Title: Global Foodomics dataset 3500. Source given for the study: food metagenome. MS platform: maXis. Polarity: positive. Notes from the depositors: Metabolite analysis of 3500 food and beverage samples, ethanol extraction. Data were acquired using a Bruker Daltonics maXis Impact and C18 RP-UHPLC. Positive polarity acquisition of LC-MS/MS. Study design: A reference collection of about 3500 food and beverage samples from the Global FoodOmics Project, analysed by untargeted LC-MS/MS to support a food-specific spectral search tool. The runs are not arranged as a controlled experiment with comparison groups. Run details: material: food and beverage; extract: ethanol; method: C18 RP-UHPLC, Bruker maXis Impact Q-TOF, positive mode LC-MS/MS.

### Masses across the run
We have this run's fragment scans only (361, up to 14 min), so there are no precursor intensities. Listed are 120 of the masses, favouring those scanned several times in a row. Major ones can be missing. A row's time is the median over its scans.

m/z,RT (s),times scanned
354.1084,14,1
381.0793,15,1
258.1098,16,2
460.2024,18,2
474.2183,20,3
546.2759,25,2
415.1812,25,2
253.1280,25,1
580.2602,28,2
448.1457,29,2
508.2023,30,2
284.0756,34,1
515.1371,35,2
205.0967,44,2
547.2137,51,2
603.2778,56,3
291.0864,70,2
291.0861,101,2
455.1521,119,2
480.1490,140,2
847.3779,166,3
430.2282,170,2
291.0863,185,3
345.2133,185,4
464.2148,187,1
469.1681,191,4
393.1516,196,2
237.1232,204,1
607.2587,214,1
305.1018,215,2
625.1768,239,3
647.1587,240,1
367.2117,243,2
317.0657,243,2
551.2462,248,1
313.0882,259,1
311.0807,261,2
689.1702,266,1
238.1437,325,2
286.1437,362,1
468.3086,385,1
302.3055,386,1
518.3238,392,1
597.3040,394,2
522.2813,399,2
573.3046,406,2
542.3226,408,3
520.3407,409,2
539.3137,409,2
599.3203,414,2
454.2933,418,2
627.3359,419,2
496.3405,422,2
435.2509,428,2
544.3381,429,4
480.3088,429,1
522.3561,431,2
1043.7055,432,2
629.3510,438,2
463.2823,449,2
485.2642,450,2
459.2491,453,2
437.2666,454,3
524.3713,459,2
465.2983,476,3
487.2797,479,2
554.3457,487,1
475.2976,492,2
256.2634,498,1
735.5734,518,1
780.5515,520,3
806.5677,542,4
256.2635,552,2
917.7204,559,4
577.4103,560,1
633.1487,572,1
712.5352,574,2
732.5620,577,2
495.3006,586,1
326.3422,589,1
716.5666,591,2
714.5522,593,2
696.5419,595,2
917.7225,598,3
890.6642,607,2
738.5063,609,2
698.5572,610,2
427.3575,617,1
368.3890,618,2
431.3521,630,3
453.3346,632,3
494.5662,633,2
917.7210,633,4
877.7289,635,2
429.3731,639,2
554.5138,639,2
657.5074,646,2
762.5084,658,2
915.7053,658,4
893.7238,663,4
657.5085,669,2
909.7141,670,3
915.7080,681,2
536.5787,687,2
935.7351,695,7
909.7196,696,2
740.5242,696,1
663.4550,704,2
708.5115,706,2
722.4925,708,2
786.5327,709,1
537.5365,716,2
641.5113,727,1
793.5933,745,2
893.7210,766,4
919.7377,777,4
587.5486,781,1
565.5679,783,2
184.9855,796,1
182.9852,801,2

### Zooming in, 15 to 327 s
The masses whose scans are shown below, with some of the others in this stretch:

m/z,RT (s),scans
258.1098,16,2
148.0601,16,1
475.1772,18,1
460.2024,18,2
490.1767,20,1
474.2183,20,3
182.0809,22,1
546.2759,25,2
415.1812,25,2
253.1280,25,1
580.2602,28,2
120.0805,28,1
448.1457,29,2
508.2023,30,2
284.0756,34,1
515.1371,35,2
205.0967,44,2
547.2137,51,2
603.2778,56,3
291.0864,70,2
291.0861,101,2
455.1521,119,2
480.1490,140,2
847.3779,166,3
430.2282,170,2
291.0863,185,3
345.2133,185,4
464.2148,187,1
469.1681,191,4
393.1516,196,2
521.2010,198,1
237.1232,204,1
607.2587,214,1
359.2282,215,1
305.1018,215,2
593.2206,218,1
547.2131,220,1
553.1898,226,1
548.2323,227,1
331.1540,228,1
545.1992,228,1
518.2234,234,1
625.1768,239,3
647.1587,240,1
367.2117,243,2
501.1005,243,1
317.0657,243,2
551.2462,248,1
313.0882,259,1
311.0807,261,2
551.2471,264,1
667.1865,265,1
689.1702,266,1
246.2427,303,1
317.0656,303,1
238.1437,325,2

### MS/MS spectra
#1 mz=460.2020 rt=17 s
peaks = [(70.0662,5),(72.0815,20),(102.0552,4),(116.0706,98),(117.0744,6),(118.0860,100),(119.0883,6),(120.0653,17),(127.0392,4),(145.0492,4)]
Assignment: Fragments with one fitting formula: 120.0653 C4H10NO3+, 118.0860 C5H12NO2+, 116.0706 C5H10NO2+, 72.0815 C4H10N+. Ranked ion formulas (unconfirmed): C17H34NO13+ 0.63; C21H34NO8S+ 0.12.

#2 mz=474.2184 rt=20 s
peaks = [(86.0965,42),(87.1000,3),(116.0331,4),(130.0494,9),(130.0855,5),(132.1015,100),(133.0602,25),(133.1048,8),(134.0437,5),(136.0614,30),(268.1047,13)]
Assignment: Best ion formula, uncertain: C19H32N5O9+. This scan alone may not settle the call.
Possible structures for C19H31N5O9 [M+H]+ (probability):
CC(C)C(N)C(=O)NC(CC(=O)O)C(=O)NCC(=O)N1CCCC1C(=O)NC(CO)C(=O)O (in silico) 11%
other 89%
Annotated peaks:
86.0965 = C5H12N+
130.0494 = C5H8NO3+
130.0855 = C6H12NO2+
132.1015 = C6H14NO2+
133.0602 = C4H9N2O3+
136.0614 = C5H6N5+
268.1047 = C10H14N5O4+

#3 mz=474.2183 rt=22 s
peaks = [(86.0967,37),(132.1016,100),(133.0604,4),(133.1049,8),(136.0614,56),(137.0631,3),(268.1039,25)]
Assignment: C19H32N5O9+; most likely C19H31N5O9 as [M+H]+. No structure assigned. This scan alone may not settle the call.
Possible structures for C19H31N5O9 [M+H]+ (probability):
CC(C)C(N)C(=O)NC(CC(=O)O)C(=O)NCC(=O)N1CCCC1C(=O)NC(CO)C(=O)O (in silico) 14%
other 86%
Annotated peaks:
86.0967 = C5H12N+
132.1016 = C6H14NO2+
133.0604 = C4H9N2O3+
136.0614 = C5H6N5+

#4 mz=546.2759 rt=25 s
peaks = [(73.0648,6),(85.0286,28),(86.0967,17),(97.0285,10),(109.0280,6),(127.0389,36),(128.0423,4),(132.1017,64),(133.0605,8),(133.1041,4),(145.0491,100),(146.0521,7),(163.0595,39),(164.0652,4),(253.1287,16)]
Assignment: Fragments with one fitting formula: 97.0285 C5H5O2+, 86.0967 C5H12N+, 85.0286 C4H5O2+. Often a marker: 86.0967 (leucine or isoleucine immonium); isomers are possible.

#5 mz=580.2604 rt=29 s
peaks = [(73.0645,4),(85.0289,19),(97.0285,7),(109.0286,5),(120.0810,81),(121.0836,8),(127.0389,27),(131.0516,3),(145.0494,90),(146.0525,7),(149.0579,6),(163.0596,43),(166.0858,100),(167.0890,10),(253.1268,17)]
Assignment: Fragments with one fitting formula: 120.0810 C8H10N+, 85.0289 C4H5O2+. Often a marker: 120.0810 (phenylalanine immonium); isomers are possible.

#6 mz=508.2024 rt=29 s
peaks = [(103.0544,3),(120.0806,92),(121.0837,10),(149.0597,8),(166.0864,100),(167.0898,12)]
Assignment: Best ion formula, uncertain: C21H34NO13+. Another ion of the same compound would help confirm this.
Annotated peaks:
120.0806 = C8H10N+
149.0597 = C9H9O2+
166.0864 = C9H12NO2+

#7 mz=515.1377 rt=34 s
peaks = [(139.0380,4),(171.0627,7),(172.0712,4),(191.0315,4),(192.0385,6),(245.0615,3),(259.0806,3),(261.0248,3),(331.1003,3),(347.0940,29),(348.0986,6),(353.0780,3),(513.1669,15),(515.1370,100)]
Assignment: Best ion formula, uncertain: C20H28NaO14+.
Annotated peaks:
139.0380 = C7H7O3+
171.0627 = C6H12NaO4+
191.0315 = C8H8NaO4+
192.0385 = C8H9NaO4+•
245.0615 = C8H14NaO7+
259.0806 = C11H15O7+
261.0248 = C9H9O9+
347.0940 = C12H20NaO10+ loss of C8H8O4
515.1370 = precursor

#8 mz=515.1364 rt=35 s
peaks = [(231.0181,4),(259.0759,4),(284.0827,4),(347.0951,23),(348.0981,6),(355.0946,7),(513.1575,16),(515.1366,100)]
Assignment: Best ion formula, uncertain: C20H28NaO14+.

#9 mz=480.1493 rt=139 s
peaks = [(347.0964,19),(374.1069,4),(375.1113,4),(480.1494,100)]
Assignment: Likely amygdalin, N#CC(OC1OC(COC2OC(CO)C(O)C(O)C2O)C(O)C(O)C1O)c1ccccc1 or a close isomer (C20H27NO11, [M+Na]+). Likely class: Organooxygen compounds.
Possible structures for C20H27NO11 [M+Na]+ (probability):
amygdalin, N#CC(OC1OC(COC2OC(CO)C(O)C(O)C2O)C(O)C(O)C1O)c1ccccc1 21%
N#CC(OC1OC(CO)C(OC2OC(CO)C(O)C(O)C2O)C(O)C1O)c1ccccc1 4%
other 75%

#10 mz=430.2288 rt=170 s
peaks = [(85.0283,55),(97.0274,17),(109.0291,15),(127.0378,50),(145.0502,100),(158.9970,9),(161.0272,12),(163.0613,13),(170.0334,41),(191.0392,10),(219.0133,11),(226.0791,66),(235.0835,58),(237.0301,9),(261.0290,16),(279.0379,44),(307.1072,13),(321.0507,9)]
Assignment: Fragments with one fitting formula: 109.0291 C6H5O2+, 85.0283 C4H5O2+.

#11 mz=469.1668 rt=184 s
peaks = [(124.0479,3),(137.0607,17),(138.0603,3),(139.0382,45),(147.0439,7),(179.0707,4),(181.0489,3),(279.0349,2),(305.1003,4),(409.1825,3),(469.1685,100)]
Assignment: C20H30NaO11+; most likely C20H30O11 as [M+Na]+. No structure assigned. Another ion of the same compound would help confirm this.
Annotated peaks:
139.0382 = C7H7O3+
147.0439 = C9H7O2+
179.0707 = C10H11O3+
181.0489 = C9H9O4+
279.0349 = C9H11O10+ loss of C11H19NaO
305.1003 = C14H18NaO6+ loss of C6H12O5
469.1685 = precursor

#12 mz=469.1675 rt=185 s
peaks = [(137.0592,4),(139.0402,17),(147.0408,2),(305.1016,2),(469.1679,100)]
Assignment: The ion is C20H30NaO11+. Another ion of the same compound would help confirm this.

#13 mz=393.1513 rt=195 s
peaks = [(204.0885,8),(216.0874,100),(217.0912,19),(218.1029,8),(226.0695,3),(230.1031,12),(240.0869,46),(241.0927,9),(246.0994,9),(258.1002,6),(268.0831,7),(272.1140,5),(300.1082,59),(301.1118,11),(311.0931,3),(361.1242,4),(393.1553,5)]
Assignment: [M+H]+ of C16H20N6O6; best candidate, uncertain: COC(=O)NC(C(=O)OC)C(O)Cc1c(C)nc2n(C)c3nc[nH]c3c(=O)n12.
Possible structures for C16H20N6O6 [M+H]+ (probability):
COC(=O)NC(C(=O)OC)C(O)Cc1c(C)nc2n(C)c3nc[nH]c3c(=O)n12 66%
COC(=O)NC(CC(O)c1c(C)nc2n(C)c3nc[nH]c3c(=O)n12)C(=O)OC (in silico) 3%
other 31%
Annotated peaks:
204.0885 = C9H10N5O+ loss of C7H11NO5
268.0831 = C13H10N5O2+
300.1082 = C14H14N5O3+ loss of C2H7NO3
361.1242 = C15H17N6O5+ loss of CH4O
393.1553 = precursor

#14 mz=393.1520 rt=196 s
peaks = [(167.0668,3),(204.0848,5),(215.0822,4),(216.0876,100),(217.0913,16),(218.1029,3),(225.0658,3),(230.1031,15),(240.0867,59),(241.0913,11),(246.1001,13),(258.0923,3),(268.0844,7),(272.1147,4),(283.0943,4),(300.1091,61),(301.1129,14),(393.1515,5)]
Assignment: [M+H]+ of C16H20N6O6; best candidate, uncertain: COC(=O)NC(C(=O)OC)C(O)Cc1c(C)nc2n(C)c3nc[nH]c3c(=O)n12.
Possible structures for C16H20N6O6 [M+H]+ (probability):
COC(=O)NC(C(=O)OC)C(O)Cc1c(C)nc2n(C)c3nc[nH]c3c(=O)n12 66%
COC(=O)NC(CC(O)c1c(C)nc2n(C)c3nc[nH]c3c(=O)n12)C(=O)OC (in silico) 3%
other 31%
Annotated peaks:
246.1001 = C13H14N2O3+•
272.1147 = C13H14N5O2+ loss of C3H7NO4
283.0943 = C13H11N6O2+
300.1091 = C14H14N5O3+ loss of C2H7NO3
393.1515 = precursor

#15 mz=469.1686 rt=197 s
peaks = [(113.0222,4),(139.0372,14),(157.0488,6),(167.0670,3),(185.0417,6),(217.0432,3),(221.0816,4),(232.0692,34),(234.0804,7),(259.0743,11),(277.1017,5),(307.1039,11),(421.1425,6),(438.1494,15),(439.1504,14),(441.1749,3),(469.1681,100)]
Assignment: C20H30NaO11+; most likely C20H30O11 as [M+Na]+. No structure assigned. This scan alone may not settle the call.
Possible structures for C20H30O11 [M+Na]+ (probability):
COc1cc(C=CCO)cc(OC)c1OC(CO)COC1OC(CO)C(O)C(O)C1O 33%
other 67%
Annotated peaks:
139.0372 = C5H8NaO3+
157.0488 = C7H9O4+
167.0670 = C7H12NaO3+
185.0417 = C6H10NaO5+
221.0816 = C12H13O4+
232.0692 = C11H13NaO4+•
307.1039 = C12H19O9+ loss of C8H11NaO2
438.1494 = C19H27NaO10+•
441.1749 = C19H30NaO10+ loss of CO
469.1681 = precursor

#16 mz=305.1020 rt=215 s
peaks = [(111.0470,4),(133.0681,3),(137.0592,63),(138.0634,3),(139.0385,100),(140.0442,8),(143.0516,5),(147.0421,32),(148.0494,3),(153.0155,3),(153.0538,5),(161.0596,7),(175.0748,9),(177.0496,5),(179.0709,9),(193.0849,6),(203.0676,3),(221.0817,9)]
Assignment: [M+H]+ of C16H16O6; best candidate, uncertain: Symplocosidin, COc1cc(C2Oc3cc(O)cc(O)c3CC2O)ccc1O.
Possible structures for C16H16O6 [M+H]+ (probability):
Symplocosidin, COc1cc(C2Oc3cc(O)cc(O)c3CC2O)ccc1O 56%
4'-O-Methylcatechin, COc1ccc(C2Oc3cc(O)cc(O)c3CC2O)cc1O 10%
other 34%
Annotated peaks:
137.0592 = C8H9O2+ loss of C8H8O4
139.0385 = C7H7O3+ loss of C9H10O3
153.0538 = C8H9O3+ loss of C8H8O3
161.0596 = C10H9O2+ loss of C6H8O4
175.0748 = C11H11O2+ loss of C5H6O4
179.0709 = C10H11O3+ loss of C6H6O3
193.0849 = C11H13O3+ loss of C5H4O3
221.0817 = C12H13O4+ loss of C4H4O2

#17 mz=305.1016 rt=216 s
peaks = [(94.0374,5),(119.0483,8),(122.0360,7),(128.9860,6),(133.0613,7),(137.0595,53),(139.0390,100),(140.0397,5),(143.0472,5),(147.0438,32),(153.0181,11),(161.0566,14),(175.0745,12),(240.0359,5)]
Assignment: [M+H]+ of C16H16O6; best candidate, uncertain: Symplocosidin, COc1cc(C2Oc3cc(O)cc(O)c3CC2O)ccc1O.
Possible structures for C16H16O6 [M+H]+ (probability):
Symplocosidin, COc1cc(C2Oc3cc(O)cc(O)c3CC2O)ccc1O 55%
4'-O-Methylcatechin, COc1ccc(C2Oc3cc(O)cc(O)c3CC2O)cc1O 10%
other 35%
Annotated peaks:
119.0483 = C8H7O+ loss of C8H10O5
137.0595 = C8H9O2+ loss of C8H8O4
139.0390 = C7H7O3+ loss of C9H10O3
147.0438 = C9H7O2+ loss of C7H10O4
153.0181 = C7H5O4+ loss of C9H12O2
175.0745 = C11H11O2+ loss of C5H6O4

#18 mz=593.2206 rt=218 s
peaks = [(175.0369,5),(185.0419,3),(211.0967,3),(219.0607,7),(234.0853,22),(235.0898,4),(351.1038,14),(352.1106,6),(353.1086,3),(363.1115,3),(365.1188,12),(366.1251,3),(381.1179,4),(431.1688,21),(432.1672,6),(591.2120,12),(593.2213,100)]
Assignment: Tentatively COc1cc(C(O)C(CO)Oc2c(OC)cc(CCCO)cc2OC)ccc1OC1OC(CO)C(O)C(O)C1O or a related isomer (C27H38O13, [M+Na]+).
Possible structures for C27H38O13 [M+Na]+ (probability):
COc1cc(C(O)C(CO)Oc2c(OC)cc(CCCO)cc2OC)ccc1OC1OC(CO)C(O)C(O)C1O 43%
other 57%
Annotated peaks:
175.0369 = C8H8NaO3+
185.0419 = C6H10NaO5+
211.0967 = C11H15O4+
234.0853 = C11H15NaO4+•
351.1038 = C15H20NaO8+
352.1106 = C15H21NaO8+•
363.1115 = C11H23O13+
365.1188 = C16H22NaO8+
381.1179 = C18H21O9+
593.2213 = precursor

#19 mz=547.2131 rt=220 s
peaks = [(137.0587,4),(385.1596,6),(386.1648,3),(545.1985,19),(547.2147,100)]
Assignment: C26H36NaO11+; most likely C26H36O11 as [M+Na]+. No structure assigned.

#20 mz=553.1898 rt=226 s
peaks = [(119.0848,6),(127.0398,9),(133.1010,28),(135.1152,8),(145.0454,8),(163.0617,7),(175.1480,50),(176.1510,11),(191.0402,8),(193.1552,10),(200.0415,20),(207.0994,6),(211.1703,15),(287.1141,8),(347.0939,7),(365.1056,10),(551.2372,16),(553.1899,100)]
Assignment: C24H34NaO13+; most likely C24H34O13 as [M+Na]+. No structure assigned. This scan alone may not settle the call.
Annotated peaks:
119.0848 = C9H11+
127.0398 = C6H7O3+
133.1010 = C10H13+
175.1480 = C13H19+
193.1552 = C11H22NaO+
207.0994 = C10H16NaO3+
211.1703 = C13H23O2+
287.1141 = C13H19O7+
347.0939 = C12H20NaO10+
553.1899 = precursor

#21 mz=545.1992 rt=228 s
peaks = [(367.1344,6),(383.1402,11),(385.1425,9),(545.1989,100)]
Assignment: Best ion formula, uncertain: C26H34NaO11+.
Annotated peaks:
367.1344 = C16H24NaO8+ loss of C10H10O3
545.1989 = precursor

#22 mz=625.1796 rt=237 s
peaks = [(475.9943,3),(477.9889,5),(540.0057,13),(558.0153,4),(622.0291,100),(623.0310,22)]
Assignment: The ion is C28H33O16+. Much of the strong signal is not assigned to this ion.

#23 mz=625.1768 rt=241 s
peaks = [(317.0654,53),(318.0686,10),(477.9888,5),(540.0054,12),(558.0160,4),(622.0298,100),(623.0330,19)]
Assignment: The ion is C28H33O16+. Much of the strong signal is not assigned to this ion.

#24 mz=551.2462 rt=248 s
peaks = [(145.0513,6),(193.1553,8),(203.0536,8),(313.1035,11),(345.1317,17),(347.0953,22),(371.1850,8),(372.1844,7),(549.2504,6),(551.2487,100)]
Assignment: Best ion formula, uncertain: C26H40NaO11+. This scan alone may not settle the call.
Annotated peaks:
193.1553 = C11H22NaO+
313.1035 = C16H18NaO5+
345.1317 = C17H22NaO6+
551.2487 = precursor

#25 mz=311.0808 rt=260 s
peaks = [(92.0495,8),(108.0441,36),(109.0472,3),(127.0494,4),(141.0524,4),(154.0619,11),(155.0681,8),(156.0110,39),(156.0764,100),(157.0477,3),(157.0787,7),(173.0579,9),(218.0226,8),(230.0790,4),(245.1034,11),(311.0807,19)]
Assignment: Likely Sulfadimethoxine, COc1cc(NS(=O)(=O)c2ccc(N)cc2)nc(OC)n1 (C12H14N4O4S, [M+H]+).
Possible structures for C12H14N4O4S [M+H]+ (probability):
Sulfadimethoxine, COc1cc(NS(=O)(=O)c2ccc(N)cc2)nc(OC)n1 79%
sulphamoprine, COc1cc(OC)nc(NS(=O)(=O)c2ccc(N)cc2)n1 9%
Sulfadoxine, COc1ncnc(NS(=O)(=O)c2ccc(N)cc2)c1OC 5%
other 7%
Annotated peaks:
92.0495 = C6H6N+ from *c1ccc(N)cc1
108.0441 = C6H6NO+
154.0619 = C6H8N3O2+ from *Nc1cc(OC)nc(OC)n1
156.0110 = C6H6NO2S+ from *S(=O)(=O)c1ccc(N)cc1
156.0764 = C6H10N3O2+ from *Nc1cc(OC)nc(OC)n1
218.0226 = C6H8N3O4S+ from *S(=O)(=O)Nc1cc(OC)nc(OC)n1
245.1034 = C12H13N4O2+ loss of H2O2S
311.0807 = precursor

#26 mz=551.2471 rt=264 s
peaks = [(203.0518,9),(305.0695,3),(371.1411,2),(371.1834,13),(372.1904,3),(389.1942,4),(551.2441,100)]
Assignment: Best ion formula, uncertain: C26H40NaO11+.
Annotated peaks:
203.0518 = C6H12NaO6+
371.1834 = C20H28NaO5+ loss of C6H12O6
372.1904 = C20H29NaO5+•
389.1942 = C20H30NaO6+ loss of C6H10O5
551.2441 = precursor

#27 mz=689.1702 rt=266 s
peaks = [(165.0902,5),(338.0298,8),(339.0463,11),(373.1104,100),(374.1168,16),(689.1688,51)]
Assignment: C30H34NaO17+; most likely C30H34O17 as [M+Na]+. No structure assigned.
Possible structures for C30H34O17 [M+Na]+ (probability):
COc1cc(-c2oc3cc(O)cc(O)c3c(=O)c2OC2OC(COC3OC(C)C(O)C(O)C3O)C(O)C(O)C2OC(C)=O)ccc1O 6%
COc1ccc(-c2oc3cc(O)cc(O)c3c(=O)c2OC2OC(COC3OC(C)C(O)C(O)C3O)C(O)C(O)C2OC(C)=O)cc1O 5%
other 89%
Annotated peaks:
165.0902 = C10H13O2+
339.0463 = C16H12NaO7+
689.1688 = precursor

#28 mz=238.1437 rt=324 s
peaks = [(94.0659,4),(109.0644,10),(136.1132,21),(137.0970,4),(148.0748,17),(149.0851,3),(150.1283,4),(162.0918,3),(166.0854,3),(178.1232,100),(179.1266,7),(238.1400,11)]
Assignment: C13H20NO3+; most likely C13H19NO3 as [M+H]+. No structure assigned.
Annotated peaks:
109.0644 = C7H9O+ loss of C6H11NO2
148.0748 = C9H10NO+ loss of C4H10O2
178.1232 = C11H16NO+ loss of C2H4O2

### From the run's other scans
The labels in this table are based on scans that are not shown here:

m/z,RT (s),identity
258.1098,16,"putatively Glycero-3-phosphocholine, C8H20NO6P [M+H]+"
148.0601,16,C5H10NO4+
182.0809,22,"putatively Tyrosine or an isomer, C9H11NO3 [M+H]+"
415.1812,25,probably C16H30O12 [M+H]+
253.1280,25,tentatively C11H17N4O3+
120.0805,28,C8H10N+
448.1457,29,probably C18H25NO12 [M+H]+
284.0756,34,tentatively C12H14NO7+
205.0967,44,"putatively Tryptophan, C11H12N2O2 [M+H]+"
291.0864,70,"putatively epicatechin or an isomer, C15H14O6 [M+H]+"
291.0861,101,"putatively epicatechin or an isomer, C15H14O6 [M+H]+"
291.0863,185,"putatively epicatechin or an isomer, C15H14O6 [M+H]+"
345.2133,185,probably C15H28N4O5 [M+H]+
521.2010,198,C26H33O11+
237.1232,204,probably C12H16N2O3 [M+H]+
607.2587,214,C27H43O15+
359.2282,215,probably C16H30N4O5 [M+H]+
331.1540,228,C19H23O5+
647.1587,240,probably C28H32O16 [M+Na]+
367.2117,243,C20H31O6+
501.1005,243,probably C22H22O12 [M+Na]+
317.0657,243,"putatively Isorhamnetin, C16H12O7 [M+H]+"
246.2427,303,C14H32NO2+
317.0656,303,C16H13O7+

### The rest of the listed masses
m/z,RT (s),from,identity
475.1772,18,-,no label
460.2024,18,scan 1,no label
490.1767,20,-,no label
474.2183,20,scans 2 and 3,probably C19H31N5O9 [M+H]+
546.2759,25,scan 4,no label
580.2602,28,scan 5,no label
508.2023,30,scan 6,tentatively C21H34NO13+
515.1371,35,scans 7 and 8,tentatively C20H28NaO14+
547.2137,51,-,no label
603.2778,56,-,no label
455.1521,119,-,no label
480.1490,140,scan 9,"likely amygdalin or an isomer, C20H27NO11 [M+Na]+"
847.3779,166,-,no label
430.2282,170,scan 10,no label
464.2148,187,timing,probably [M+NH4]+ of the molecule that gives 469.1681 (C20H30O11)
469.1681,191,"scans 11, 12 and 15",probably C20H30O11 [M+Na]+
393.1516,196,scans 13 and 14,"tentatively COC(=O)NC(C(=O)OC)C(O)Cc1c(C)nc2n(C)c3nc[nH]c3c(=O)n12, C16H20N6O6 [M+H]+"
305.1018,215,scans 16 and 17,"tentatively Symplocosidin, C16H16O6 [M+H]+"
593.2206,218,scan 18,"tentatively COc1cc(C(O)C(CO)Oc2c(OC)cc(CCCO)cc2OC)ccc1OC1OC(CO)C(O)C(O)C1O or an isomer, C27H38O13 [M+Na]+"
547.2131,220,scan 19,probably C26H36O11 [M+Na]+
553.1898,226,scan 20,probably C24H34O13 [M+Na]+
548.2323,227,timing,probably [M+NH4]+ of the molecule that gives 553.1898 (C24H34O13)
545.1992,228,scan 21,tentatively C26H34NaO11+
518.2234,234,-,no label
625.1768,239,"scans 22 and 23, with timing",probably [M+H]+ of the molecule that gives 647.1587 (C28H32O16)
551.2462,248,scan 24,tentatively C26H40NaO11+
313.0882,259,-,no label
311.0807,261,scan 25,"likely Sulfadimethoxine, C12H14N4O4S [M+H]+, often an added standard"
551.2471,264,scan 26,tentatively C26H40NaO11+
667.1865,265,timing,probably [M+H]+ of the molecule that gives 689.1702 (C30H34O17)
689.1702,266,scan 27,probably C30H34O17 [M+Na]+
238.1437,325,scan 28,probably C13H19NO3 [M+H]+

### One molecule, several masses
- At 191 s, 2 masses probably come from one molecule, C20H30O11: 469.1681 [M+Na]+ and 464.2148 [M+NH4]+.
- At 226 s, 2 masses probably come from one molecule, C24H34O13: 553.1898 [M+Na]+ and 548.2323 [M+NH4]+.
- At 240 s, 2 masses probably come from one molecule, C28H32O16: 647.1587 [M+Na]+ and 625.1768 [M+H]+.
- At 266 s, 2 masses probably come from one molecule, C30H34O17: 689.1702 [M+Na]+ and 667.1865 [M+H]+.